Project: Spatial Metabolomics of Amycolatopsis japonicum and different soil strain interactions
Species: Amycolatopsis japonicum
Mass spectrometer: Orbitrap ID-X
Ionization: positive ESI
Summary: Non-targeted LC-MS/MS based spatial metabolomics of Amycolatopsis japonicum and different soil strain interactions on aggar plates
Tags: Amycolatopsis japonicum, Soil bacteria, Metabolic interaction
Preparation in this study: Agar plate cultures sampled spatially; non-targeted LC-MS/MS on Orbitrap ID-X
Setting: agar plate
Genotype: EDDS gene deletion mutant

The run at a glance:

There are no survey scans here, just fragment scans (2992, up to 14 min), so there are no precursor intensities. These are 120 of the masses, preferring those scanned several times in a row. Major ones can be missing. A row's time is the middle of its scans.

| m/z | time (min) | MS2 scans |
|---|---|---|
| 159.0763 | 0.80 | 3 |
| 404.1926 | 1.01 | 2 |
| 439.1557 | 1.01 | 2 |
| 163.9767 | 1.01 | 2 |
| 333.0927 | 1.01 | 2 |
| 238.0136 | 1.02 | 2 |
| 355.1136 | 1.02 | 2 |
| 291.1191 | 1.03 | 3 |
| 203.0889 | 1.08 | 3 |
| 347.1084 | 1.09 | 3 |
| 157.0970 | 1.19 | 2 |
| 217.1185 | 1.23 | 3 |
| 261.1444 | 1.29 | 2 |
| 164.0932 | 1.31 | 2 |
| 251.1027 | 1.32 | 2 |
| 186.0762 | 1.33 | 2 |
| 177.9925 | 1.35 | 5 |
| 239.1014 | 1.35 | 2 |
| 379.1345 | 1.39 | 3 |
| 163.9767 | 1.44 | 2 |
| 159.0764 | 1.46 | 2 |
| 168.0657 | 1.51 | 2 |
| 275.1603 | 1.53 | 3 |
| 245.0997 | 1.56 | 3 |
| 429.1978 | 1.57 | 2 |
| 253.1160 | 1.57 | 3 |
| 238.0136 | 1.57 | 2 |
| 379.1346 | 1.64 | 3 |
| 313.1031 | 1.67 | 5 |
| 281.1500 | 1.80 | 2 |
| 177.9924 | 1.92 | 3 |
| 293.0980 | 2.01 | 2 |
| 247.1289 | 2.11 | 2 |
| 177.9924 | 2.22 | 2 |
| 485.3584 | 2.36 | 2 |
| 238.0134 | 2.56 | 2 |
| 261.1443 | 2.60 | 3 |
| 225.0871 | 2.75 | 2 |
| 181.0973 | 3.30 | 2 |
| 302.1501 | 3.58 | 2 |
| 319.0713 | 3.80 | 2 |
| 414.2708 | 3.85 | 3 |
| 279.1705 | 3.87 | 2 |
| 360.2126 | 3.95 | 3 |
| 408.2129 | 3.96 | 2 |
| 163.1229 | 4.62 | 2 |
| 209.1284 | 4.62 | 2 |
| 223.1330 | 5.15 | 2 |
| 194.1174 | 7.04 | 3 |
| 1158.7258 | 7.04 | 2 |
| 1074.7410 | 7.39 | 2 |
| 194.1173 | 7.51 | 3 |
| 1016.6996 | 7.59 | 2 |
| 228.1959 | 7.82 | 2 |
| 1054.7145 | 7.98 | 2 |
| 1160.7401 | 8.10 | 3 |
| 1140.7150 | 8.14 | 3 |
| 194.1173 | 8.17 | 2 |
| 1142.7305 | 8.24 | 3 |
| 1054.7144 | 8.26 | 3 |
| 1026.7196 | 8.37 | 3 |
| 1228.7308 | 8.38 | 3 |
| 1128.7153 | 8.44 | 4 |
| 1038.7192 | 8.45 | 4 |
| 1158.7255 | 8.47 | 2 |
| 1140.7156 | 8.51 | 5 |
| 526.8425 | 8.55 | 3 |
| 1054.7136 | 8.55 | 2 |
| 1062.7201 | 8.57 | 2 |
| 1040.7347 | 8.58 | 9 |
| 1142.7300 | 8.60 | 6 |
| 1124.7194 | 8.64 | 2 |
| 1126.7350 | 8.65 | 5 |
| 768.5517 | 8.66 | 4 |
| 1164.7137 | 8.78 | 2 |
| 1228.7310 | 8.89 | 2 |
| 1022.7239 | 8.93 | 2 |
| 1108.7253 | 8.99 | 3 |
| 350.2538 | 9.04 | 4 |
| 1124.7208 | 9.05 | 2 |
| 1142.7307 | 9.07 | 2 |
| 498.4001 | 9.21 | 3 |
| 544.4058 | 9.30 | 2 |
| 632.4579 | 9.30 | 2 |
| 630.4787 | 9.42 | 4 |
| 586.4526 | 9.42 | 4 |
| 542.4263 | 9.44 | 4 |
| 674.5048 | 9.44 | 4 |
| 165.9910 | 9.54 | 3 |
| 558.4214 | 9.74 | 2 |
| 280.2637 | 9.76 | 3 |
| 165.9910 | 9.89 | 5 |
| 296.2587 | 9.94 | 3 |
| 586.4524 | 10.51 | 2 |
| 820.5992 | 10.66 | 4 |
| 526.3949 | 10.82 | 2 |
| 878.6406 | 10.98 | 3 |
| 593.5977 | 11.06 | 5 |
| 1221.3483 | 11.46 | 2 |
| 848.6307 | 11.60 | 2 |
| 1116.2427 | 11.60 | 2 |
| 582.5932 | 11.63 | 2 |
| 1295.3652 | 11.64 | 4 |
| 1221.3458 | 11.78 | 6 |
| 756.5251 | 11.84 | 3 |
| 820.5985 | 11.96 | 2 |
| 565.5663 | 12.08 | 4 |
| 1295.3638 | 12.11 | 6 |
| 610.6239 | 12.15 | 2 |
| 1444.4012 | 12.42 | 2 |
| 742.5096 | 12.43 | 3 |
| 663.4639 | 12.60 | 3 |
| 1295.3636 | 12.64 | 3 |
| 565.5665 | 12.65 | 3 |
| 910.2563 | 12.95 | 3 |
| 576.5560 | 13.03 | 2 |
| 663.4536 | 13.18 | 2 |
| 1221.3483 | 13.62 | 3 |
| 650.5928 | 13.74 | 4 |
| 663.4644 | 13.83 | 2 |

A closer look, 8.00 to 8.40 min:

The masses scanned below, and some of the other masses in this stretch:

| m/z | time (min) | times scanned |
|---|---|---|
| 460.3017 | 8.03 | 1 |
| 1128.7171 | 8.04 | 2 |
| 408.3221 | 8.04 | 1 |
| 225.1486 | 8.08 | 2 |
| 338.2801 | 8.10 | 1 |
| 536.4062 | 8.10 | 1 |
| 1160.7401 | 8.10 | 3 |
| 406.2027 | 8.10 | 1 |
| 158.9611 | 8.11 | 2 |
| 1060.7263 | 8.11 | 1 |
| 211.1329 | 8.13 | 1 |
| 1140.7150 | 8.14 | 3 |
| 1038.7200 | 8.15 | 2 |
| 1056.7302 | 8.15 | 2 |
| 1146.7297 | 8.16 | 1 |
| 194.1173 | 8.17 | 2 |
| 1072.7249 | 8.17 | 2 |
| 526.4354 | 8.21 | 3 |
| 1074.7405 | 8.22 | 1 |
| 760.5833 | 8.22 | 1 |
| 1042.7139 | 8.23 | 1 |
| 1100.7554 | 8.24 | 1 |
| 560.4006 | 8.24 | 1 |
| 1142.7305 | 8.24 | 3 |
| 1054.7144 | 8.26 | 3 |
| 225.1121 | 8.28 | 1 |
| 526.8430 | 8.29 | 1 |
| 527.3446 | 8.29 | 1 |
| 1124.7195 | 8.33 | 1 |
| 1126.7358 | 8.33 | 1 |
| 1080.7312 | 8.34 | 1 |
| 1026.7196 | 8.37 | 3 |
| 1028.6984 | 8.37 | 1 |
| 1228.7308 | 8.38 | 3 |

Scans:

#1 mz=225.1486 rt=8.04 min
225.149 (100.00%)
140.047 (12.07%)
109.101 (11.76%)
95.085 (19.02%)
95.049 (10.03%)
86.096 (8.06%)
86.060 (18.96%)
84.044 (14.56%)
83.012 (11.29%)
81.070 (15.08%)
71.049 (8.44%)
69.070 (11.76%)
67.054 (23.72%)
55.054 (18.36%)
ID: Small ions: 109.101 C8H13+, 95.085 C7H11+, 95.049 C6H7O+, 86.096 C5H12N+, 83.012 C4H3O2+, 81.070 C6H9+, 71.049 C4H7O+, 69.070 C5H9+, 67.054 C5H7+, 55.054 C4H7+. Possible markers: 86.096 (leucine or isoleucine immonium).

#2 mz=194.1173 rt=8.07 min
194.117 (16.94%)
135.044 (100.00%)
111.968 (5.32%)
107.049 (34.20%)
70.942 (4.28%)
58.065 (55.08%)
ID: Tentatively (4-carboxyphenyl)methyl-trimethylazanium, C[N+](C)(C)Cc1ccc(C(=O)O)cc1 (C11H16NO2, [M]+). (p = 0.58).
Possible structures for C11H16NO2 [M]+ (probability): 0.58 (4-carboxyphenyl)methyl-trimethylazanium, C[N+](C)(C)Cc1ccc(C(=O)O)cc1; 0.06 (3-carboxyphenyl)methyl-trimethylazanium, C[N+](C)(C)Cc1cccc(C(=O)O)c1; 0.36 none of these
Annotated peaks: 194.117 precursor; 135.044 C8H7O2+ (loss of C3H9N); 107.049 C7H7O+ (loss of C4H9NO); 58.065 C3H8N+ (loss of C8H8O2)

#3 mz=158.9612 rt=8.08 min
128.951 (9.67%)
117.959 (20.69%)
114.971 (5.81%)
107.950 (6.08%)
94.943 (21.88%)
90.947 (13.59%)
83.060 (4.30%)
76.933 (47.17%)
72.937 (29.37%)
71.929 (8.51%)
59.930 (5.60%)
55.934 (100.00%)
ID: Reads as inorganic or metal-containing ion. (p = 0.80)

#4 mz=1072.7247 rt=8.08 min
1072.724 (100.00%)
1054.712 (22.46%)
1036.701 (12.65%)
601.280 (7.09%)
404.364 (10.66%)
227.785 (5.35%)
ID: Precursor loses H2O to 1054.712, 2 H2O to 1036.701.

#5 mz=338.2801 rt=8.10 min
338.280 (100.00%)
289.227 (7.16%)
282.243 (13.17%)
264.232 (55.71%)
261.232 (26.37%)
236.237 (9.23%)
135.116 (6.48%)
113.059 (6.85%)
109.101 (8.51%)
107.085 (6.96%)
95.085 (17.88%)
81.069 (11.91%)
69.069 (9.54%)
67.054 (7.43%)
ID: Likely formula C19H35N3O2 ([M+H]+, ion C19H36N3O2+). (p = 0.72).
Annotated peaks: 338.280 precursor; 289.227 C18H29N2O+; 282.243 C17H32NO2+ (loss of C2H4N2); 264.232 C17H30NO+ (loss of C2H6N2O); 261.232 C17H29N2+ (loss of C2H7NO2); 236.237 C16H30N+ (loss of C3H6N2O2); 135.116 C10H15+; 113.059 C6H9O2+; 109.101 C8H13+; 107.085 C8H11+; 95.085 C7H11+; 81.069 C6H9+; 69.069 C5H9+; 67.054 C5H7+

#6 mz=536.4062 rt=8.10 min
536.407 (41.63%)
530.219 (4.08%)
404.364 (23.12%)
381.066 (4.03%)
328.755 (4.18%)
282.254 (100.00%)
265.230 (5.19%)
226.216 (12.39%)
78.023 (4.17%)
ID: Formula candidates: C28H59NO6P+, score 0.16. Precursor loses C5H8O4 to 404.364.

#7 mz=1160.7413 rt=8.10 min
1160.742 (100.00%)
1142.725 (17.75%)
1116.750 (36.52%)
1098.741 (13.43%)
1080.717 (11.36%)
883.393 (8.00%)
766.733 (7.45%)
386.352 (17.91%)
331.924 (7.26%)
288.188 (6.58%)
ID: Ion formula probably C59H106N3O19+. This ion alone may not settle the call. (p = 0.70).
Annotated peaks: 1160.742 precursor; 1142.725 C59H104N3O18+ (loss of H2O); 1116.750 C58H106N3O17+ (loss of CO2); 1098.741 C58H104N3O16+ (loss of CH2O3); 766.733 C56H94+•; 386.352 C25H44N3+

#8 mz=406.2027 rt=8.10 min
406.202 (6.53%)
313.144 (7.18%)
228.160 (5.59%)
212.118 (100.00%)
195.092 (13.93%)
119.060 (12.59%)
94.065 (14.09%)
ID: The ion is C26H24N5+. (p = 0.98).
Annotated peaks: 406.202 precursor; 313.144 C20H17N4+ (loss of C6H7N); 212.118 C13H14N3+ (loss of C13H10N2); 195.092 C13H11N2+; 119.060 C7H7N2+; 94.065 C6H8N+

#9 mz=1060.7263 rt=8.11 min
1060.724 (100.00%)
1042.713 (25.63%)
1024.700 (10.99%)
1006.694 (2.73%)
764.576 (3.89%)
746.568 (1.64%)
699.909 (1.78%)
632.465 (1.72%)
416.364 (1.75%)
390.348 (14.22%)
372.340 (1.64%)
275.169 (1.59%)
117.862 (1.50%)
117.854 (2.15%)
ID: Precursor loses H2O to 1042.713, 2 H2O to 1024.700, 3 H2O to 1006.694.

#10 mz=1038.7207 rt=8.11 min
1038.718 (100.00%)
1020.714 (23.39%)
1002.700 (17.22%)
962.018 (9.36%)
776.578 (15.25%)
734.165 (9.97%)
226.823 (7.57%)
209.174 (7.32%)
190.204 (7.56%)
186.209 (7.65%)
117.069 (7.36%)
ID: Ion formula probably C56H100N3O14+. This ion alone may not settle the call.

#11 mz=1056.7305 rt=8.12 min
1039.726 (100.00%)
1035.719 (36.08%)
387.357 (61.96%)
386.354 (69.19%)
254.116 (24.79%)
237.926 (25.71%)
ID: Ion formula probably C56H102N3O15+. (p = 0.60).
Annotated peaks: 1039.726 C56H101N3O14+•; 387.357 C22H47N2O3+; 386.354 C27H46O+•

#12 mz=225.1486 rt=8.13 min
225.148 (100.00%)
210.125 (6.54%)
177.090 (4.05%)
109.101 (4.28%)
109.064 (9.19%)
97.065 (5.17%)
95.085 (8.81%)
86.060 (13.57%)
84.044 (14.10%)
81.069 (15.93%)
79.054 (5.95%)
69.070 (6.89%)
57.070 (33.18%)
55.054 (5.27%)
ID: Likely formula C13H20O3 ([M+H]+, ion C13H21O3+). (p = 0.97).
Annotated peaks: 225.148 precursor; 210.125 C12H18O3+•; 177.090 C11H13O2+; 109.101 C8H13+ (loss of C5H8O3); 109.064 C7H9O+ (loss of C6H12O2); 97.065 C6H9O+ (loss of C7H12O2); 95.085 C7H11+ (loss of C6H10O3); 81.069 C6H9+ (loss of C7H12O3); 79.054 C6H7+ (loss of C7H14O3); 69.070 C5H9+ (loss of C8H12O3); 57.070 C4H9+ (loss of C9H12O3); 55.054 C4H7+ (loss of C9H14O3)

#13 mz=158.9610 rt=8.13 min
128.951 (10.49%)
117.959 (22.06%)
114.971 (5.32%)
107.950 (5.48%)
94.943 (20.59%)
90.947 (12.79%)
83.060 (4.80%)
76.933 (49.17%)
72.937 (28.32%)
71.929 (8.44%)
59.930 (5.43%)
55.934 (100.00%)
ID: Reads as inorganic or metal-containing ion. (p = 0.80)

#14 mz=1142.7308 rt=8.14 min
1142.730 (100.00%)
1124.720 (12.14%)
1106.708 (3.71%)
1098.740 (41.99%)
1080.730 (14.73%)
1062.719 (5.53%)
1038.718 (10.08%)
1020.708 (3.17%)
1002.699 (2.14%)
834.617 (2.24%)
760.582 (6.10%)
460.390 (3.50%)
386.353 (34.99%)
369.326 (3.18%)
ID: [M+H]+ of C59H103N3O18; a weak lead is Niphimycin, CNC(=N)NCCCC=CCCCC(C)CC(C)C1OC(=O)C(C)C(O)C=CC(C)C(O)CC(O)C(C)C(O)CCC(C)C(O)CC2(O)OC(CC(OC(=O)CC(=O)O)CC(O)CC(O)C(C)C(O)C=CC=CC1C)CC(O)C2O or something close to it. (p = 0.51). Class: Macrolides and analogues.
Possible structures for C59H103N3O18 [M+H]+ (probability): 0.24 Niphimycin, CNC(=N)NCCCC=CCCCC(C)CC(C)C1OC(=O)C(C)C(O)C=CC(C)C(O)CC(O)C(C)C(O)CCC(C)C(O)CC2(O)OC(CC(OC(=O)CC(=O)O)CC(O)CC(O)C(C)C(O)C=CC=CC1C)CC(O)C2O; 0.19 Scopafungin, CC(CCCC=CCCCN(C)C(=N)N)CC(C)C1OC(=O)C(C)C(O)C=CC(C)C(O)C(C)C(O)C(C)C(O)CCCC(O)CC2(O)OC(CC(OC(=O)CC(=O)O)CC(O)CC(O)C(C)C(O)C=CC=CC1C)CC(O)C2O; 0.13 niphimycin C, CN=C(N)NCCCC=CCCCC(C)CC(C)C1OC(=O)C(C)C(O)C=CC(C)C(O)CC(O)C(C)C(O)CCC(C)C(O)CC2(O)OC(CC(O)CC(OC(=O)CC(=O)O)CC(O)C(C)C(O)C=CC=CC1C)CC(O)C2O; 0.44 none of these
Annotated peaks: 1142.730 precursor; 1124.720 C59H102N3O17+ (loss of H2O); 1106.708 C59H100N3O16+ (loss of 2 H2O); 1098.740 C58H104N3O16+ (loss of CO2); 1080.730 C58H102N3O15+ (loss of CH2O3); 1062.719 C58H100N3O14+ (loss of CH4O4); 1038.718 C56H100N3O14+ (loss of C3H4O4); 1020.708 C56H98N3O13+ (loss of C3H6O5); 834.617 C47H84N3O9+; 760.582 C44H78N3O7+; 386.353 C25H44N3+; 369.326 C25H41N2+

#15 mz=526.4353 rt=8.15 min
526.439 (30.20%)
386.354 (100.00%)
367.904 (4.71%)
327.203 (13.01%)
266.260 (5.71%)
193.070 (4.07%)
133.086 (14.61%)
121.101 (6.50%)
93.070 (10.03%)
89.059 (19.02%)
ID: Small ions: 133.086 C6H13O3+, 121.101 C9H13+, 93.070 C7H9+, 89.059 C4H9O2+. Possible markers: 89.059 (polyethylene glycol unit).

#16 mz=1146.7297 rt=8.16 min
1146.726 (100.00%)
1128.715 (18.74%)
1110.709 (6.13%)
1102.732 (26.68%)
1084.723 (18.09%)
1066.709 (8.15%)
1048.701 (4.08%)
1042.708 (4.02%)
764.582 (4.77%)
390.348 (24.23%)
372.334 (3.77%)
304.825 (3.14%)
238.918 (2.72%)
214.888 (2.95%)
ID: Precursor loses H2O to 1128.715, 2 H2O to 1110.709.

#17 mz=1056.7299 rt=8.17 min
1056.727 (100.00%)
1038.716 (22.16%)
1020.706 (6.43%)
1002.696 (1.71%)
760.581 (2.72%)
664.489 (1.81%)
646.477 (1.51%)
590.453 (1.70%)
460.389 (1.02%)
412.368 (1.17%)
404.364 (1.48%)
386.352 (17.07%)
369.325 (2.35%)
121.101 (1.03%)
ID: [M+H]+ of C56H101N3O15; a weak lead is Amycin B, CNC(=N)NCCCC=CCCCC(C)CC(C)C1OC(=O)C(C)C(O)C=CC(C)C(O)CC(O)C(C)C(O)CCC(C)C(O)CC2(O)OC(CC(O)CC(O)CC(O)C(C)C(O)C=CC=CC1C)CC(O)C2O or something close to it. (p = 0.52).
Possible structures for C56H101N3O15 [M+H]+ (probability): 0.31 Amycin B, CNC(=N)NCCCC=CCCCC(C)CC(C)C1OC(=O)C(C)C(O)C=CC(C)C(O)CC(O)C(C)C(O)CCC(C)C(O)CC2(O)OC(CC(O)CC(O)CC(O)C(C)C(O)C=CC=CC1C)CC(O)C2O; 0.14 CN=C(N)NCCCC=CCCCC(C)CC(C)C1OC(=O)C(C)C(O)C=CC(C)C(O)C(C)C(O)C(C)C(O)CCCC(O)CC2(O)OC(CC(O)CC(O)CC(O)C(C)C(O)C=CC=CC1C)CC(O)C2O; 0.55 none of these
Annotated peaks: 1056.727 precursor; 1038.716 C56H100N3O14+ (loss of H2O); 1020.706 C56H98N3O13+ (loss of 2 H2O); 1002.696 C56H96N3O12+ (loss of 3 H2O); 760.581 C44H78N3O7+; 664.489 C37H66N3O7+; 646.477 C37H64N3O6+; 590.453 C34H60N3O5+; 460.389 C28H50N3O2+; 412.368 C27H46N3+; 386.352 C25H44N3+; 369.325 C25H41N2+; 121.101 C9H13+

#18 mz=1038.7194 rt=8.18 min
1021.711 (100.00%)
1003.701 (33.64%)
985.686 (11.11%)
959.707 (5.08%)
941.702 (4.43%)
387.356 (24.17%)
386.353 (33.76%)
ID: Ion formula probably C56H100N3O14+. This ion alone may not settle the call.

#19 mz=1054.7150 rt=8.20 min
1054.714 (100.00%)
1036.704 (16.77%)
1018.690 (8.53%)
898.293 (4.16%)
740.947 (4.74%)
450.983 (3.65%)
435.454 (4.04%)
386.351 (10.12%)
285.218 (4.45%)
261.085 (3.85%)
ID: Precursor loses H2O to 1036.704, 2 H2O to 1018.690.

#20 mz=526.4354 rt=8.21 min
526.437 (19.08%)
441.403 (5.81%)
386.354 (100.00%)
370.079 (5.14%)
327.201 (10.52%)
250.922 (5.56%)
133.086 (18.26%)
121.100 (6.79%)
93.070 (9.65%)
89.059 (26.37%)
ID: Small ions: 133.086 C6H13O3+, 121.100 C9H13+, 93.070 C7H9+, 89.059 C4H9O2+. Possible markers: 133.086 (polyethylene glycol unit), 89.059 (polyethylene glycol unit).

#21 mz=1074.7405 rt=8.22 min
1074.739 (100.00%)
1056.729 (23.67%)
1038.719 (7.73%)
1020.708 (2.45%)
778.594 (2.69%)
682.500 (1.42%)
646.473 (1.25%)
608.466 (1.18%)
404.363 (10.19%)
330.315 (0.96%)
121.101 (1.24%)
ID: Ion formula probably C56H104N3O16+. This ion alone may not settle the call. (p = 0.67).
Annotated peaks: 1074.739 precursor; 1056.729 C56H102N3O15+ (loss of H2O); 1038.719 C56H100N3O14+ (loss of 2 H2O); 1020.708 C56H98N3O13+ (loss of 3 H2O); 778.594 C44H80N3O8+; 682.500 C37H68N3O8+; 404.363 C25H46N3O+; 330.315 C23H40N+; 121.101 C9H13+

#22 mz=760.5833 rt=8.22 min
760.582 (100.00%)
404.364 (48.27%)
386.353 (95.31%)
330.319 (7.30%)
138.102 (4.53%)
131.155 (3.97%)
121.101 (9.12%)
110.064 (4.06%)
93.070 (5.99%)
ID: Small ions: 121.101 C9H13+, 93.070 C7H9+.

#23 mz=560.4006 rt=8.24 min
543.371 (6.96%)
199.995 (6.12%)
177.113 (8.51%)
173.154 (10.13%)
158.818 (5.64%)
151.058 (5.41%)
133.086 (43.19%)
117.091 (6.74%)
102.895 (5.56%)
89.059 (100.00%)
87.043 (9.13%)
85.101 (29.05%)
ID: Tentatively CCCCCCOCCOCCOCCOCCOCCOCCOCCOCCOCCOCCO (C26H54O11, [M+NH4]+). (p = 0.51). Class: Organooxygen compounds.
Possible structures for C26H54O11 [M+NH4]+ (probability): 0.51 CCCCCCOCCOCCOCCOCCOCCOCCOCCOCCOCCOCCO; 0.03 CCC(C)CCOCCOCCOCCOCCOCCOCCOCCOCCOCCOCCO (in silico); 0.46 none of these
Annotated peaks: 543.371 C26H55O11+ (loss of NH3); 173.154 C10H21O2+; 133.086 C6H13O3+; 117.091 C6H13O2+; 89.059 C4H9O2+; 87.043 C4H7O2+; 85.101 C6H13+

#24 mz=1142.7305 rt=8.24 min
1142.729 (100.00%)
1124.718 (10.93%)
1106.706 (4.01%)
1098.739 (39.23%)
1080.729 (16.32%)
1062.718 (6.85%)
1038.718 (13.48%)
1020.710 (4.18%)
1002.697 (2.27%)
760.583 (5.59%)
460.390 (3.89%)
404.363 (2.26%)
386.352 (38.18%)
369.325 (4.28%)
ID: [M+H]+ of C59H103N3O18; a weak lead is Niphimycin, CNC(=N)NCCCC=CCCCC(C)CC(C)C1OC(=O)C(C)C(O)C=CC(C)C(O)CC(O)C(C)C(O)CCC(C)C(O)CC2(O)OC(CC(OC(=O)CC(=O)O)CC(O)CC(O)C(C)C(O)C=CC=CC1C)CC(O)C2O or something close to it. (p = 0.51). Class: Macrolides and analogues.
Possible structures for C59H103N3O18 [M+H]+ (probability): 0.24 Niphimycin, CNC(=N)NCCCC=CCCCC(C)CC(C)C1OC(=O)C(C)C(O)C=CC(C)C(O)CC(O)C(C)C(O)CCC(C)C(O)CC2(O)OC(CC(OC(=O)CC(=O)O)CC(O)CC(O)C(C)C(O)C=CC=CC1C)CC(O)C2O; 0.19 Scopafungin, CC(CCCC=CCCCN(C)C(=N)N)CC(C)C1OC(=O)C(C)C(O)C=CC(C)C(O)C(C)C(O)C(C)C(O)CCCC(O)CC2(O)OC(CC(OC(=O)CC(=O)O)CC(O)CC(O)C(C)C(O)C=CC=CC1C)CC(O)C2O; 0.13 niphimycin C, CN=C(N)NCCCC=CCCCC(C)CC(C)C1OC(=O)C(C)C(O)C=CC(C)C(O)CC(O)C(C)C(O)CCC(C)C(O)CC2(O)OC(CC(O)CC(OC(=O)CC(=O)O)CC(O)C(C)C(O)C=CC=CC1C)CC(O)C2O; 0.44 none of these
Annotated peaks: 1142.729 precursor; 1124.718 C59H102N3O17+ (loss of H2O); 1106.706 C59H100N3O16+ (loss of 2 H2O); 1098.739 C58H104N3O16+ (loss of CO2); 1080.729 C58H102N3O15+ (loss of CH2O3); 1062.718 C58H100N3O14+ (loss of CH4O4); 1038.718 C56H100N3O14+ (loss of C3H4O4); 1002.697 C56H96N3O12+ (loss of C3H8O6); 760.583 C44H78N3O7+; 460.390 C28H50N3O2+; 404.363 C25H46N3O+; 386.352 C25H44N3+; 369.325 C25H41N2+

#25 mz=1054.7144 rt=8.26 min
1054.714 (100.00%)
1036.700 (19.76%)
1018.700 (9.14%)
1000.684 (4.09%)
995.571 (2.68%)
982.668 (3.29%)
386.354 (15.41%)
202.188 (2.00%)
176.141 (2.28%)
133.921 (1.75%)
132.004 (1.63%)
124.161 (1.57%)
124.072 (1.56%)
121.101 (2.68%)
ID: Precursor loses H2O to 1036.700. Small ions: 121.101 C9H13+.

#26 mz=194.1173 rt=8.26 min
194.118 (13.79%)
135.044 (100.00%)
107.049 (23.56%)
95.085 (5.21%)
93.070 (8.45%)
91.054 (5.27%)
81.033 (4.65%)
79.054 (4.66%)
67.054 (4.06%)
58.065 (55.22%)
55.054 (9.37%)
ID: Tentatively (4-carboxyphenyl)methyl-trimethylazanium, C[N+](C)(C)Cc1ccc(C(=O)O)cc1 (C11H16NO2, [M]+). (p = 0.56).
Possible structures for C11H16NO2 [M]+ (probability): 0.56 (4-carboxyphenyl)methyl-trimethylazanium, C[N+](C)(C)Cc1ccc(C(=O)O)cc1; 0.06 (3-carboxyphenyl)methyl-trimethylazanium, C[N+](C)(C)Cc1cccc(C(=O)O)c1; 0.38 none of these
Annotated peaks: 194.118 precursor; 135.044 C8H7O2+ (loss of C3H9N); 107.049 C7H7O+ (loss of C4H9NO); 95.085 C7H11+ (loss of C4H5NO2); 93.070 C7H9+ (loss of C4H7NO2); 91.054 C7H7+ (loss of C4H9NO2); 81.033 C5H5O+ (loss of C6H11NO); 79.054 C6H7+ (loss of C5H9NO2); 67.054 C5H7+ (loss of C6H9NO2); 58.065 C3H8N+ (loss of C8H8O2); 55.054 C4H7+ (loss of C7H9NO2)

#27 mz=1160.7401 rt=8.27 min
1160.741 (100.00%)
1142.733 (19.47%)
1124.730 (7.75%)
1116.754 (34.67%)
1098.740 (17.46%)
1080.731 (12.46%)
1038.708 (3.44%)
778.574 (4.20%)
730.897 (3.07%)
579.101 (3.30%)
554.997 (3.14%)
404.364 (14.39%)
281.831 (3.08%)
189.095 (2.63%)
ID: Ion formula probably C59H106N3O19+. This ion alone may not settle the call. (p = 0.79).
Annotated peaks: 1160.741 precursor; 1142.733 C59H104N3O18+ (loss of H2O); 1116.754 C58H106N3O17+ (loss of CO2); 1098.740 C58H104N3O16+ (loss of CH2O3); 1080.731 C58H102N3O15+ (loss of CH4O4); 1038.708 C57H100NO15+ (loss of C2H6N2O4); 778.574 C40H80N3O11+

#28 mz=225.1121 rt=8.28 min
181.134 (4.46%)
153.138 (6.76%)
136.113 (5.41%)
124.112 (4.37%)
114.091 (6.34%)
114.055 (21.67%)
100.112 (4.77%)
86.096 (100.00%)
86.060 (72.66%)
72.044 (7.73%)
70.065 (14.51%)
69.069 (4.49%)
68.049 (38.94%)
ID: Small ions: 114.091 C6H12NO+, 86.096 C5H12N+, 86.060 C4H8NO+, 72.044 C3H6NO+, 70.065 C4H8N+, 68.049 C4H6N+. Possible markers: 86.096 (leucine or isoleucine immonium).

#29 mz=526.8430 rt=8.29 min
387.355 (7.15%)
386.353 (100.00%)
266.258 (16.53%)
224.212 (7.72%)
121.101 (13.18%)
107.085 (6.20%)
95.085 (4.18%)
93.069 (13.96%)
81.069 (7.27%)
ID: Small ions: 121.101 C9H13+, 107.085 C8H11+, 93.069 C7H9+, 81.069 C6H9+.

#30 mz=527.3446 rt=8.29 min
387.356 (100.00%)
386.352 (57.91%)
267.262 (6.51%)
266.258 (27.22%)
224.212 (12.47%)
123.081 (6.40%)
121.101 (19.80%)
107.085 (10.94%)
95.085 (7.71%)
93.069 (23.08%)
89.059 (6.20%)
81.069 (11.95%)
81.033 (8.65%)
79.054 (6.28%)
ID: Small ions: 123.081 C8H11O+, 121.101 C9H13+, 107.085 C8H11+, 95.085 C7H11+, 93.069 C7H9+, 89.059 C4H9O2+, 81.069 C6H9+, 81.033 C5H5O+, 79.054 C6H7+.

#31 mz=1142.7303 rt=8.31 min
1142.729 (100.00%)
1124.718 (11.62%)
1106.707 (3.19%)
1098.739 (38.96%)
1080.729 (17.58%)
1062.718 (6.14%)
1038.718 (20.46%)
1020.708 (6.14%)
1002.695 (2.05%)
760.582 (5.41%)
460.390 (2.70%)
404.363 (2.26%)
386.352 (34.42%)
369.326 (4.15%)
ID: [M+H]+ of C59H103N3O18; a weak lead is Niphimycin, CNC(=N)NCCCC=CCCCC(C)CC(C)C1OC(=O)C(C)C(O)C=CC(C)C(O)CC(O)C(C)C(O)CCC(C)C(O)CC2(O)OC(CC(OC(=O)CC(=O)O)CC(O)CC(O)C(C)C(O)C=CC=CC1C)CC(O)C2O or something close to it. (p = 0.51). Class: Macrolides and analogues.
Possible structures for C59H103N3O18 [M+H]+ (probability): 0.24 Niphimycin, CNC(=N)NCCCC=CCCCC(C)CC(C)C1OC(=O)C(C)C(O)C=CC(C)C(O)CC(O)C(C)C(O)CCC(C)C(O)CC2(O)OC(CC(OC(=O)CC(=O)O)CC(O)CC(O)C(C)C(O)C=CC=CC1C)CC(O)C2O; 0.19 Scopafungin, CC(CCCC=CCCCN(C)C(=N)N)CC(C)C1OC(=O)C(C)C(O)C=CC(C)C(O)C(C)C(O)C(C)C(O)CCCC(O)CC2(O)OC(CC(OC(=O)CC(=O)O)CC(O)CC(O)C(C)C(O)C=CC=CC1C)CC(O)C2O; 0.13 niphimycin C, CN=C(N)NCCCC=CCCCC(C)CC(C)C1OC(=O)C(C)C(O)C=CC(C)C(O)CC(O)C(C)C(O)CCC(C)C(O)CC2(O)OC(CC(O)CC(OC(=O)CC(=O)O)CC(O)C(C)C(O)C=CC=CC1C)CC(O)C2O; 0.44 none of these
Annotated peaks: 1142.729 precursor; 1124.718 C59H102N3O17+ (loss of H2O); 1106.707 C59H100N3O16+ (loss of 2 H2O); 1098.739 C58H104N3O16+ (loss of CO2); 1080.729 C58H102N3O15+ (loss of CH2O3); 1062.718 C58H100N3O14+ (loss of CH4O4); 1038.718 C56H100N3O14+ (loss of C3H4O4); 1020.708 C56H98N3O13+ (loss of C3H6O5); 760.582 C44H78N3O7+; 404.363 C25H46N3O+; 386.352 C25H44N3+; 369.326 C25H41N2+

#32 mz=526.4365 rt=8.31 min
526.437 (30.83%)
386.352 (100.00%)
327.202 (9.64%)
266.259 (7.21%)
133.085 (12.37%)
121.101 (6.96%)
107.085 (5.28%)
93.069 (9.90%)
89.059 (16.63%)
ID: Small ions: 121.101 C9H13+, 107.085 C8H11+, 93.069 C7H9+, 89.059 C4H9O2+. Possible markers: 89.059 (polyethylene glycol unit).

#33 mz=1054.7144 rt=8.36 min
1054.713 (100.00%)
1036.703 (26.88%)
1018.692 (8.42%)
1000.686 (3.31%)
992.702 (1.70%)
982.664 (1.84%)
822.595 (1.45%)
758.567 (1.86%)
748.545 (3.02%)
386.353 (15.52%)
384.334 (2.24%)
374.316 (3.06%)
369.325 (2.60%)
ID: Precursor loses H2O to 1036.703, 2 H2O to 1018.692.

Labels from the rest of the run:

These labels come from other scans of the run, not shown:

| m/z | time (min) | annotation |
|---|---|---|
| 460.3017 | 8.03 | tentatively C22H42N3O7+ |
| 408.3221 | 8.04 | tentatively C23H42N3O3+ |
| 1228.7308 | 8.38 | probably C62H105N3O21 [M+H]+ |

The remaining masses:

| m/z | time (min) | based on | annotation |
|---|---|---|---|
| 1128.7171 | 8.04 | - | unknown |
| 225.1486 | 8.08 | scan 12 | probably C13H20O3 [M+H]+ |
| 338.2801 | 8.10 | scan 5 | probably C19H35N3O2 [M+H]+ |
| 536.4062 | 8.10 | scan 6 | unknown |
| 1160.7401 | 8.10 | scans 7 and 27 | tentatively C59H106N3O19+ |
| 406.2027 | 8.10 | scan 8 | C26H24N5+ |
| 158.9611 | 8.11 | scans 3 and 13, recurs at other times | probably an inorganic or metal-containing ion (perhaps background, or a peak's tail) |
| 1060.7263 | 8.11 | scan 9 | unknown |
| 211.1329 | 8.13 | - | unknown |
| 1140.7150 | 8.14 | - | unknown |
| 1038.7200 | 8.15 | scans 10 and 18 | tentatively C56H100N3O14+ |
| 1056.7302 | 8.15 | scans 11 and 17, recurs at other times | tentatively Amycin B or an isomer, C56H101N3O15 [M+H]+ (perhaps background, or a peak's tail) |
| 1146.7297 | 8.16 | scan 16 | unknown |
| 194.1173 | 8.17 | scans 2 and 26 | tentatively (4-carboxyphenyl)methyl-trimethylazanium, C11H16NO2 [M]+, usually a lab contaminant |
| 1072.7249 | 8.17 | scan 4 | unknown |
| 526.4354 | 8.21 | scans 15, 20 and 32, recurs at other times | unknown (perhaps background, or a peak's tail) |
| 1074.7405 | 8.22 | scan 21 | tentatively C56H104N3O16+ |
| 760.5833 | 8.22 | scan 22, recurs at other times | unknown (perhaps background, or a peak's tail) |
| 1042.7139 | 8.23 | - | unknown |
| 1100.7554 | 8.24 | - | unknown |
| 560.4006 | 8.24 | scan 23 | tentatively CCCCCCOCCOCCOCCOCCOCCOCCOCCOCCOCCOCCO, C26H54O11 [M+NH4]+, usually a lab contaminant |
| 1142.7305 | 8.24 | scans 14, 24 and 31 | tentatively Niphimycin or an isomer, C59H103N3O18 [M+H]+ |
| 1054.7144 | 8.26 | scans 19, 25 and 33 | unknown |
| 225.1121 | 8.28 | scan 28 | unknown |
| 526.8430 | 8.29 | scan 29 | unknown |
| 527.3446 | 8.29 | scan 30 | unknown |
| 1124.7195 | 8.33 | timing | probably [M+H-H2O]+ of the molecule that gives 1142.7305 (tentatively Niphimycin or an isomer) |
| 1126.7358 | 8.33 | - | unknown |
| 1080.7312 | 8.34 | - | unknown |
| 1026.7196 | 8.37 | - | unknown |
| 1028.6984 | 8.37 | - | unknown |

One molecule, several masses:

- At 8.24 min, 2 masses probably come from one molecule, tentatively Niphimycin or an isomer (C59H103N3O18): 1142.7305 [M+H]+ and 1124.7195 [M+H-H2O]+.